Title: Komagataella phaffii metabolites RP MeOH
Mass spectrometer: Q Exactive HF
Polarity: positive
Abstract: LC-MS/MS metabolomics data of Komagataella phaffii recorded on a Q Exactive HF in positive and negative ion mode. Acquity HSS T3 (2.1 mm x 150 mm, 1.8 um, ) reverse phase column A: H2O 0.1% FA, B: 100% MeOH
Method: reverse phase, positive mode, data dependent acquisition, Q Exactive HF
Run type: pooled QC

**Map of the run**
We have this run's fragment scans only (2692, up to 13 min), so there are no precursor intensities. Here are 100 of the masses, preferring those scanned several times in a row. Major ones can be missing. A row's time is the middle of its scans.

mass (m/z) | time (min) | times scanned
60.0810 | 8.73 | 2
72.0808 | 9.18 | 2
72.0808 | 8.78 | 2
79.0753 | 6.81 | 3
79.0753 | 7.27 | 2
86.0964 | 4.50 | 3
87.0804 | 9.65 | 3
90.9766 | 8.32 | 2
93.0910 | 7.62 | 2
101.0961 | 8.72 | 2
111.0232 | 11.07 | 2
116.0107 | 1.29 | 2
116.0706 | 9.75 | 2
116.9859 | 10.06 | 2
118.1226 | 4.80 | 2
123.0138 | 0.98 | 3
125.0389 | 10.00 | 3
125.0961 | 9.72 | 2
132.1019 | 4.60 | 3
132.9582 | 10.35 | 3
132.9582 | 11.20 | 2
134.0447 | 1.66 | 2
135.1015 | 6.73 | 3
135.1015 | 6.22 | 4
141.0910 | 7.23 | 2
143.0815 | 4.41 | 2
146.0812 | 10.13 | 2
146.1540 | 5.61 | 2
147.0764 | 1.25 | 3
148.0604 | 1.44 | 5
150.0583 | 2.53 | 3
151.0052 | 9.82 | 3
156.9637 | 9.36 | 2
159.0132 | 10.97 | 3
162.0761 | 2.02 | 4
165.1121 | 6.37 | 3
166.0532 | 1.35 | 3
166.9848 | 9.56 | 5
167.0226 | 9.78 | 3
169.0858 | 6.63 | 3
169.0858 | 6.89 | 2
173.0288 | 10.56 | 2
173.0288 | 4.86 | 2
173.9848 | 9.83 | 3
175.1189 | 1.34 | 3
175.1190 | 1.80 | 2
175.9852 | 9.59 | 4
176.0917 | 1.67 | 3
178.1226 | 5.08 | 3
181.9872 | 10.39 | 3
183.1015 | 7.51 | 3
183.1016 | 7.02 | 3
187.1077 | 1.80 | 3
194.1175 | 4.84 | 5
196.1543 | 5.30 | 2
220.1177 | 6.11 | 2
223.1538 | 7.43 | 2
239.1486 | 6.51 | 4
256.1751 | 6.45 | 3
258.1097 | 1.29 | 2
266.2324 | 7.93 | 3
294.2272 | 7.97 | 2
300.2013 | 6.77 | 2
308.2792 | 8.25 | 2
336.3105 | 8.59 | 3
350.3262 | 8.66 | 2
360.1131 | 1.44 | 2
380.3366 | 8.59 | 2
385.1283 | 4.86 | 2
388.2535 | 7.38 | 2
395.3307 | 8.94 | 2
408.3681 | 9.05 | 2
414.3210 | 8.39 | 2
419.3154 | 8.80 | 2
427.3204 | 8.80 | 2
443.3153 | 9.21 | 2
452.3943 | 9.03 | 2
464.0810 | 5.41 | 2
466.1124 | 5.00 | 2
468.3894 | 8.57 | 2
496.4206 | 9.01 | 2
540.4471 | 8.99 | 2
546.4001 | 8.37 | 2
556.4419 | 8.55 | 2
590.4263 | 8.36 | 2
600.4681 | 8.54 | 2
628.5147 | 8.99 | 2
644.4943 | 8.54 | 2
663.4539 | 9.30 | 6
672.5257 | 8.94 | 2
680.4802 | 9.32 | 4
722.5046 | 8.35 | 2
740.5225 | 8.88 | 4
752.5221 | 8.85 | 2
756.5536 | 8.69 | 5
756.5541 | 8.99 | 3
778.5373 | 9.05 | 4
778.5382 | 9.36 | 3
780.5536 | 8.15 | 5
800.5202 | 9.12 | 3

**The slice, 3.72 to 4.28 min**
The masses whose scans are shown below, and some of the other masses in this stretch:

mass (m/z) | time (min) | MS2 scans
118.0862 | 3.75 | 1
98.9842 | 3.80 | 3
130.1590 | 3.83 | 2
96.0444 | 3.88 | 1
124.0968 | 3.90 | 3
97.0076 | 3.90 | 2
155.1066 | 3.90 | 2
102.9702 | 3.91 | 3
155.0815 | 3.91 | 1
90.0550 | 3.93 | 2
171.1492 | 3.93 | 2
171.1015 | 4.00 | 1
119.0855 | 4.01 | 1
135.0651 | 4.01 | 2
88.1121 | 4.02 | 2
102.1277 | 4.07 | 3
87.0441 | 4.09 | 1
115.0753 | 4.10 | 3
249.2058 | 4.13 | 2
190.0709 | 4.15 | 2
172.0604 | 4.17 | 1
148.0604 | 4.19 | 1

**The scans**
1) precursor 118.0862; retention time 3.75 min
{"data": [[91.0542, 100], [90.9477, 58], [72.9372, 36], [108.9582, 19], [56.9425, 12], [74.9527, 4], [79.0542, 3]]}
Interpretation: Tentative composition C5H12NO2+. Much of the strong signal is not assigned to this ion.

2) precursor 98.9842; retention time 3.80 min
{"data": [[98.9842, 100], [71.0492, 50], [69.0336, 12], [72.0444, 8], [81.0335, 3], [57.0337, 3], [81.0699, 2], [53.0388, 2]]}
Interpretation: Unassigned.

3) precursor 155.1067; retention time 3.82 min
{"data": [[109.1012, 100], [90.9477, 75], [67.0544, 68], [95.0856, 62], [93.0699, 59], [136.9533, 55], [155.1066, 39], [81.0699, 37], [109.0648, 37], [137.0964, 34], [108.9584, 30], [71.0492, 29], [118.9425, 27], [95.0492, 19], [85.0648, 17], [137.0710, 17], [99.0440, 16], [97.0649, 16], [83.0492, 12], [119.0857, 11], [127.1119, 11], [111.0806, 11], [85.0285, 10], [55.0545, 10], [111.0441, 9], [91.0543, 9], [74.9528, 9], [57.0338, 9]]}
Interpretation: C9H15O2+; most likely C9H14O2 as [M+H]+. No structure assigned.
Peaks:
  55.0545 = C4H7+
  57.0338 = C3H5O+ loss of C6H10O
  67.0544 = C5H7+ loss of C4H8O2
  71.0492 = C4H7O+ loss of C5H8O
  81.0699 = C6H9+ loss of C3H6O2
  83.0492 = C5H7O+ loss of C4H8O
  85.0285 = C4H5O2+ loss of C5H10
  85.0648 = C5H9O+ loss of C4H6O
  91.0543 = C7H7+
  93.0699 = C7H9+ loss of C2H6O2
  95.0492 = C6H7O+ loss of C3H8O
  95.0856 = C7H11+ loss of C2H4O2
  97.0649 = C6H9O+ loss of C3H6O
  99.0440 = C5H7O2+ loss of C4H8
  109.0648 = C7H9O+ loss of C2H6O
  109.1012 = C8H13+ loss of CH2O2
  111.0441 = C6H7O2+ loss of C3H8
  111.0806 = C7H11O+ loss of C2H4O
  119.0857 = C9H11+ loss of 2 H2O
  127.1119 = C8H15O+ loss of CO
  137.0964 = C9H13O+ loss of H2O
  155.1066 = C9H15O2+ precursor

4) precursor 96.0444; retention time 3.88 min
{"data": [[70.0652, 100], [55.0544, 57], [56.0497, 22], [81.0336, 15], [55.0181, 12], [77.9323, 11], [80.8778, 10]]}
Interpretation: Ion formula C5H6NO+; adduct and structure open. Much of the strong signal is not assigned to this ion.

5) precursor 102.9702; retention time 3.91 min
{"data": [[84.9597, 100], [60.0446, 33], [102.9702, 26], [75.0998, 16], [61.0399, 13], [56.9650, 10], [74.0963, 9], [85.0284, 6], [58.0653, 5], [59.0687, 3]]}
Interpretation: Neutral losses: H2O to 84.9597, CH2O2 to 56.9650.

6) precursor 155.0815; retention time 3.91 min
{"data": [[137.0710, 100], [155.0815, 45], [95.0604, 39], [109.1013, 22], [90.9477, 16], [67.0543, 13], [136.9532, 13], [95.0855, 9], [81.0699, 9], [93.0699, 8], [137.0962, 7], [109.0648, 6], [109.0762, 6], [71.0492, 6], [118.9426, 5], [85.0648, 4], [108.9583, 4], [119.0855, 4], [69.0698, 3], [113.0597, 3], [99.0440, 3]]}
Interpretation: C7H11N2O2+; most likely C7H10N2O2 as [M+H]+. No structure assigned.
Peaks:
  67.0543 = C5H7+ loss of C2H4N2O2
  71.0492 = C4H7O+ loss of C3H4N2O
  81.0699 = C6H9+ loss of CH2N2O2
  85.0648 = C5H9O+ loss of C2H2N2O
  95.0604 = C5H7N2+ loss of C2H4O2
  109.0762 = C6H9N2+ loss of CH2O2
  137.0710 = C7H9N2O+ loss of H2O
  155.0815 = C7H11N2O2+ precursor

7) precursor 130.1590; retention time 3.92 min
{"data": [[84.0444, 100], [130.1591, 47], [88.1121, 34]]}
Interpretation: Ion formula C8H20N+; adduct and structure open. Much of the strong signal is not assigned to this ion.

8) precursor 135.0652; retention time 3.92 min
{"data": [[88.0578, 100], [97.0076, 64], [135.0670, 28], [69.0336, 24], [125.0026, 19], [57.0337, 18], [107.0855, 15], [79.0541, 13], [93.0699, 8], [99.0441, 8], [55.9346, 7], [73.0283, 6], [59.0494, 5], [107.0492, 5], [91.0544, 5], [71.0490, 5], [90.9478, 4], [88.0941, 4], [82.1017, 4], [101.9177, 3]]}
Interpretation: C5H11O4+; most likely C5H10O4 as [M+H]+. No structure assigned. Much of the strong signal is not assigned to this ion.

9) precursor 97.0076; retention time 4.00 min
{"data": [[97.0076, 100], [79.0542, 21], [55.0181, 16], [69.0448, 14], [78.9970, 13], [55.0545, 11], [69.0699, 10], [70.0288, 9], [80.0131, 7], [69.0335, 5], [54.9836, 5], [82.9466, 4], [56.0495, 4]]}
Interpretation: Neutral losses: H2O to 78.9970.

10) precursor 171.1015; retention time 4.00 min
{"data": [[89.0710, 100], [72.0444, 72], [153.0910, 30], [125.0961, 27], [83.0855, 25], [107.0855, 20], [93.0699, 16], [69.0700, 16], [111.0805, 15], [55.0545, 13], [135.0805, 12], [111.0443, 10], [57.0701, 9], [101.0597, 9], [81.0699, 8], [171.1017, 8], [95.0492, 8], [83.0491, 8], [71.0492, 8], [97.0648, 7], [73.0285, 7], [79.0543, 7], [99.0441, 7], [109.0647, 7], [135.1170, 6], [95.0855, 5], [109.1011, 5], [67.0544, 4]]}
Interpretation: C9H15O3+; most likely C9H14O3 as [M+H]+. No structure assigned.
Peaks:
  55.0545 = C4H7+
  57.0701 = C4H9+
  67.0544 = C5H7+
  69.0700 = C5H9+
  71.0492 = C4H7O+
  73.0285 = C3H5O2+ loss of C6H10O
  79.0543 = C6H7+ loss of C3H8O3
  81.0699 = C6H9+ loss of C3H6O3
  83.0491 = C5H7O+ loss of C4H8O2
  83.0855 = C6H11+ loss of C3H4O3
  93.0699 = C7H9+ loss of C2H6O3
  95.0492 = C6H7O+ loss of C3H8O2
  95.0855 = C7H11+ loss of C2H4O3
  97.0648 = C6H9O+ loss of C3H6O2
  99.0441 = C5H7O2+ loss of C4H8O
  101.0597 = C5H9O2+ loss of C4H6O
  107.0855 = C8H11+ loss of CH2O2 + H2O
  109.0647 = C7H9O+ loss of C2H6O2
  109.1011 = C8H13+ loss of CH2O3
  111.0443 = C6H7O2+ loss of C3H8O
  111.0805 = C7H11O+ loss of C2H4O2
  125.0961 = C8H13O+ loss of CH2O2
  135.0805 = C9H11O+ loss of 2 H2O
  153.0910 = C9H13O2+ loss of H2O
  171.1017 = C9H15O3+ precursor

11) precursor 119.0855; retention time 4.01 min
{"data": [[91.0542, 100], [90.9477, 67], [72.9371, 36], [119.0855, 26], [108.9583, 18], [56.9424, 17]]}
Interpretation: Neutral losses: C2H4 to 91.0542. By mass alone: 91.0542 C7H7+. Commonly read as 91.0542 (benzyl or tropylium), though other structures fit.

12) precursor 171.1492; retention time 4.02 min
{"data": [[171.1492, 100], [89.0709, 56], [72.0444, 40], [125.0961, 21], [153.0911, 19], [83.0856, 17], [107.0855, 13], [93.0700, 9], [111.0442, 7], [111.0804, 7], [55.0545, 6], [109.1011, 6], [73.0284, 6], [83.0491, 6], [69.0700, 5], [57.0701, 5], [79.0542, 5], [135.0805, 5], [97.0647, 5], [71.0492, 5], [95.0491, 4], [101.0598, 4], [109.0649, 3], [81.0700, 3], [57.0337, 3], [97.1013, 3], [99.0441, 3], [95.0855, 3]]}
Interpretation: Tentative composition C9H19N2O+. The call may need more than this one scan.
Peaks:
  55.0545 = C4H7+
  57.0337 = C3H5O+
  57.0701 = C4H9+
  69.0700 = C5H9+
  71.0492 = C4H7O+
  72.0444 = C3H6NO+ loss of C6H13N
  79.0542 = C6H7+
  81.0700 = C6H9+ loss of C3H10N2O
  83.0491 = C5H7O+ loss of C4H12N2
  83.0856 = C6H11+ loss of C3H8N2O
  89.0709 = C3H9N2O+ loss of C6H10
  93.0700 = C7H9+
  95.0855 = C7H11+ loss of C2H8N2O
  97.0647 = C6H9O+ loss of C3H10N2
  97.1013 = C7H13+ loss of C2H6N2O
  107.0855 = C8H11+
  109.1011 = C8H13+ loss of CH6N2O
  111.0804 = C7H11O+ loss of C2H8N2
  125.0961 = C8H13O+ loss of CH6N2
  171.1492 = C9H19N2O+ precursor
Structure candidates for C9H18N2O [M+H]+, most likely first:
  3-Cyclohexyl-1,1-dimethylurea, CN(C)C(=O)NC1CCCCC1: 12%
  other: 88%

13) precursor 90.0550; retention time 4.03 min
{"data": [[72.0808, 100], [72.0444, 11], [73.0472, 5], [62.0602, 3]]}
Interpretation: Ion formula C3H8NO2+; adduct and structure open.

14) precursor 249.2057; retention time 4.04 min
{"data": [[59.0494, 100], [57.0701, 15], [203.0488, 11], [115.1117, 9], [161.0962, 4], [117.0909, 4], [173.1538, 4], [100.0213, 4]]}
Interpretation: C13H29O4+; most likely C13H28O4 as [M+H]+. No structure assigned. Class: Organooxygen compounds.
Peaks:
  57.0701 = C4H9+
  59.0494 = C3H7O+
  115.1117 = C7H15O+
Structure candidates for C13H28O4 [M+H]+, most likely first:
  Tri(propylene glycol) butyl ether, CCCCOCC(C)OCC(C)OCC(C)O: 11%
  2-[2-(2-butoxypropoxy)propoxy]propan-1-ol, CCCCOC(C)COC(C)COC(C)CO: 4%
  3-[3-(3-butoxypropoxy)propoxy]propan-1-ol, CCCCOCCCOCCCOCCCO: 3%
  other: 82%

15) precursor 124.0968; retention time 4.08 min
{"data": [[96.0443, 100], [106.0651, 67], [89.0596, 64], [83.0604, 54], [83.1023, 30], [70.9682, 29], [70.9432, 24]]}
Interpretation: Neutral losses: H2O + NH3 to 89.0596.

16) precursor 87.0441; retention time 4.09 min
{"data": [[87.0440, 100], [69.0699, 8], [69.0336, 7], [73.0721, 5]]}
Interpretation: C4H7O2+; most likely C4H6O2 as [M+H]+. No structure assigned.

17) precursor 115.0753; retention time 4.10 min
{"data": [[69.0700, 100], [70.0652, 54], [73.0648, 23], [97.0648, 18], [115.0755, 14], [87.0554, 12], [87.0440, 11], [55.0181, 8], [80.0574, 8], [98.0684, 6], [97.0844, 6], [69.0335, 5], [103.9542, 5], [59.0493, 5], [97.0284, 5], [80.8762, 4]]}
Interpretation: Neutral losses: H2O to 97.0648, C2H4 to 87.0440, C2H2O to 73.0648, CH2O2 to 69.0700. By mass alone: 97.0648 C6H9O+, 87.0554 C3H7N2O+, 87.0440 C4H7O2+, 73.0648 C4H9O+, 70.0652 C4H8N+, 69.0700 C5H9+, 69.0335 C4H5O+, 55.0181 C3H3O+. Commonly read as 70.0652 (proline immonium), though other structures fit.

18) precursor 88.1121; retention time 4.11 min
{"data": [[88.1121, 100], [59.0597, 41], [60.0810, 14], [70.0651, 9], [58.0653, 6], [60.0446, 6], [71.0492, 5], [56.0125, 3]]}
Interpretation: C5H14N+; most likely C5H13N as [M+H]+. No structure assigned.

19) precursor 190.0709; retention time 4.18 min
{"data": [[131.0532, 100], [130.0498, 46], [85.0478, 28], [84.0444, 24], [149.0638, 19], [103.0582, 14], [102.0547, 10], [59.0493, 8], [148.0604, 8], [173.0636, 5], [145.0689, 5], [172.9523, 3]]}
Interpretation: C7H12NO5+; most likely C7H11NO5 as [M+H]+. No structure assigned. Much of the strong signal is not assigned to this ion.

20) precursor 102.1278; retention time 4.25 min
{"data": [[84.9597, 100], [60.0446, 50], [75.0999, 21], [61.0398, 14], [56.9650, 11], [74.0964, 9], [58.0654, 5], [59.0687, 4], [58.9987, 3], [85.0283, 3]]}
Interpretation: Tentative composition C6H16N+. Much of the strong signal is not assigned to this ion.

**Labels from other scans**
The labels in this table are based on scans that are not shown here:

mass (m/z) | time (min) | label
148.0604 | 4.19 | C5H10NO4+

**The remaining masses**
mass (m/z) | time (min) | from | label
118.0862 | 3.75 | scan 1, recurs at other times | tentatively C5H12NO2+ (the spectrum may be mixed) (perhaps background, or a peak's tail)
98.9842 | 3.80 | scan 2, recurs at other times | unlabelled (perhaps background, or a peak's tail)
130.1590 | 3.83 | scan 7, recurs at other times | probably C8H20N+ (the spectrum may be mixed) (perhaps background, or a peak's tail)
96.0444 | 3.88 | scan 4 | probably C5H6NO+ (the spectrum may be mixed)
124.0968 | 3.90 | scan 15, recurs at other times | unlabelled (perhaps background, or a peak's tail)
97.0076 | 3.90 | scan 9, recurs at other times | unlabelled (perhaps background, or a peak's tail)
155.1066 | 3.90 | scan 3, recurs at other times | probably C9H14O2 [M+H]+ (perhaps background, or a peak's tail)
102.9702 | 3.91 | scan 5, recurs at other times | unlabelled (perhaps background, or a peak's tail)
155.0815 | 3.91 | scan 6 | probably C7H10N2O2 [M+H]+
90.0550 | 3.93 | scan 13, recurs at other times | probably C3H8NO2+ (perhaps background, or a peak's tail)
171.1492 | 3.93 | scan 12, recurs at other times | tentatively C9H19N2O+ (perhaps background, or a peak's tail)
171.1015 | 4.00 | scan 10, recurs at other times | probably C9H14O3 [M+H]+ (perhaps background, or a peak's tail)
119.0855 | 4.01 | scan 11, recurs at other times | unlabelled (perhaps background, or a peak's tail)
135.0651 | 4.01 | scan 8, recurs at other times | probably C5H10O4 [M+H]+ (the spectrum may be mixed) (perhaps background, or a peak's tail)
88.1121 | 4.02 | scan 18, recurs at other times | probably C5H13N [M+H]+ (perhaps background, or a peak's tail)
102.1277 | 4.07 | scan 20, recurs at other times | tentatively C6H16N+ (the spectrum may be mixed) (perhaps background, or a peak's tail)
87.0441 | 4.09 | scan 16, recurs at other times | probably C4H6O2 [M+H]+ (perhaps background, or a peak's tail)
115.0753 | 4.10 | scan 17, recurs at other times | unlabelled (perhaps background, or a peak's tail)
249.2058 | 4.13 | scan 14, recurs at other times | probably C13H28O4 [M+H]+ (perhaps background, or a peak's tail)
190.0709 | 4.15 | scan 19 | probably C7H11NO5 [M+H]+ (the spectrum may be mixed)
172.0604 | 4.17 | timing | probably [M+H-H2O]+ of the molecule that gives 190.0709 (C7H11NO5)

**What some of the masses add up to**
- At 4.15 min, 2 masses probably come from one molecule, C7H11NO5: 190.0709 [M+H]+ and 172.0604 [M+H-H2O]+.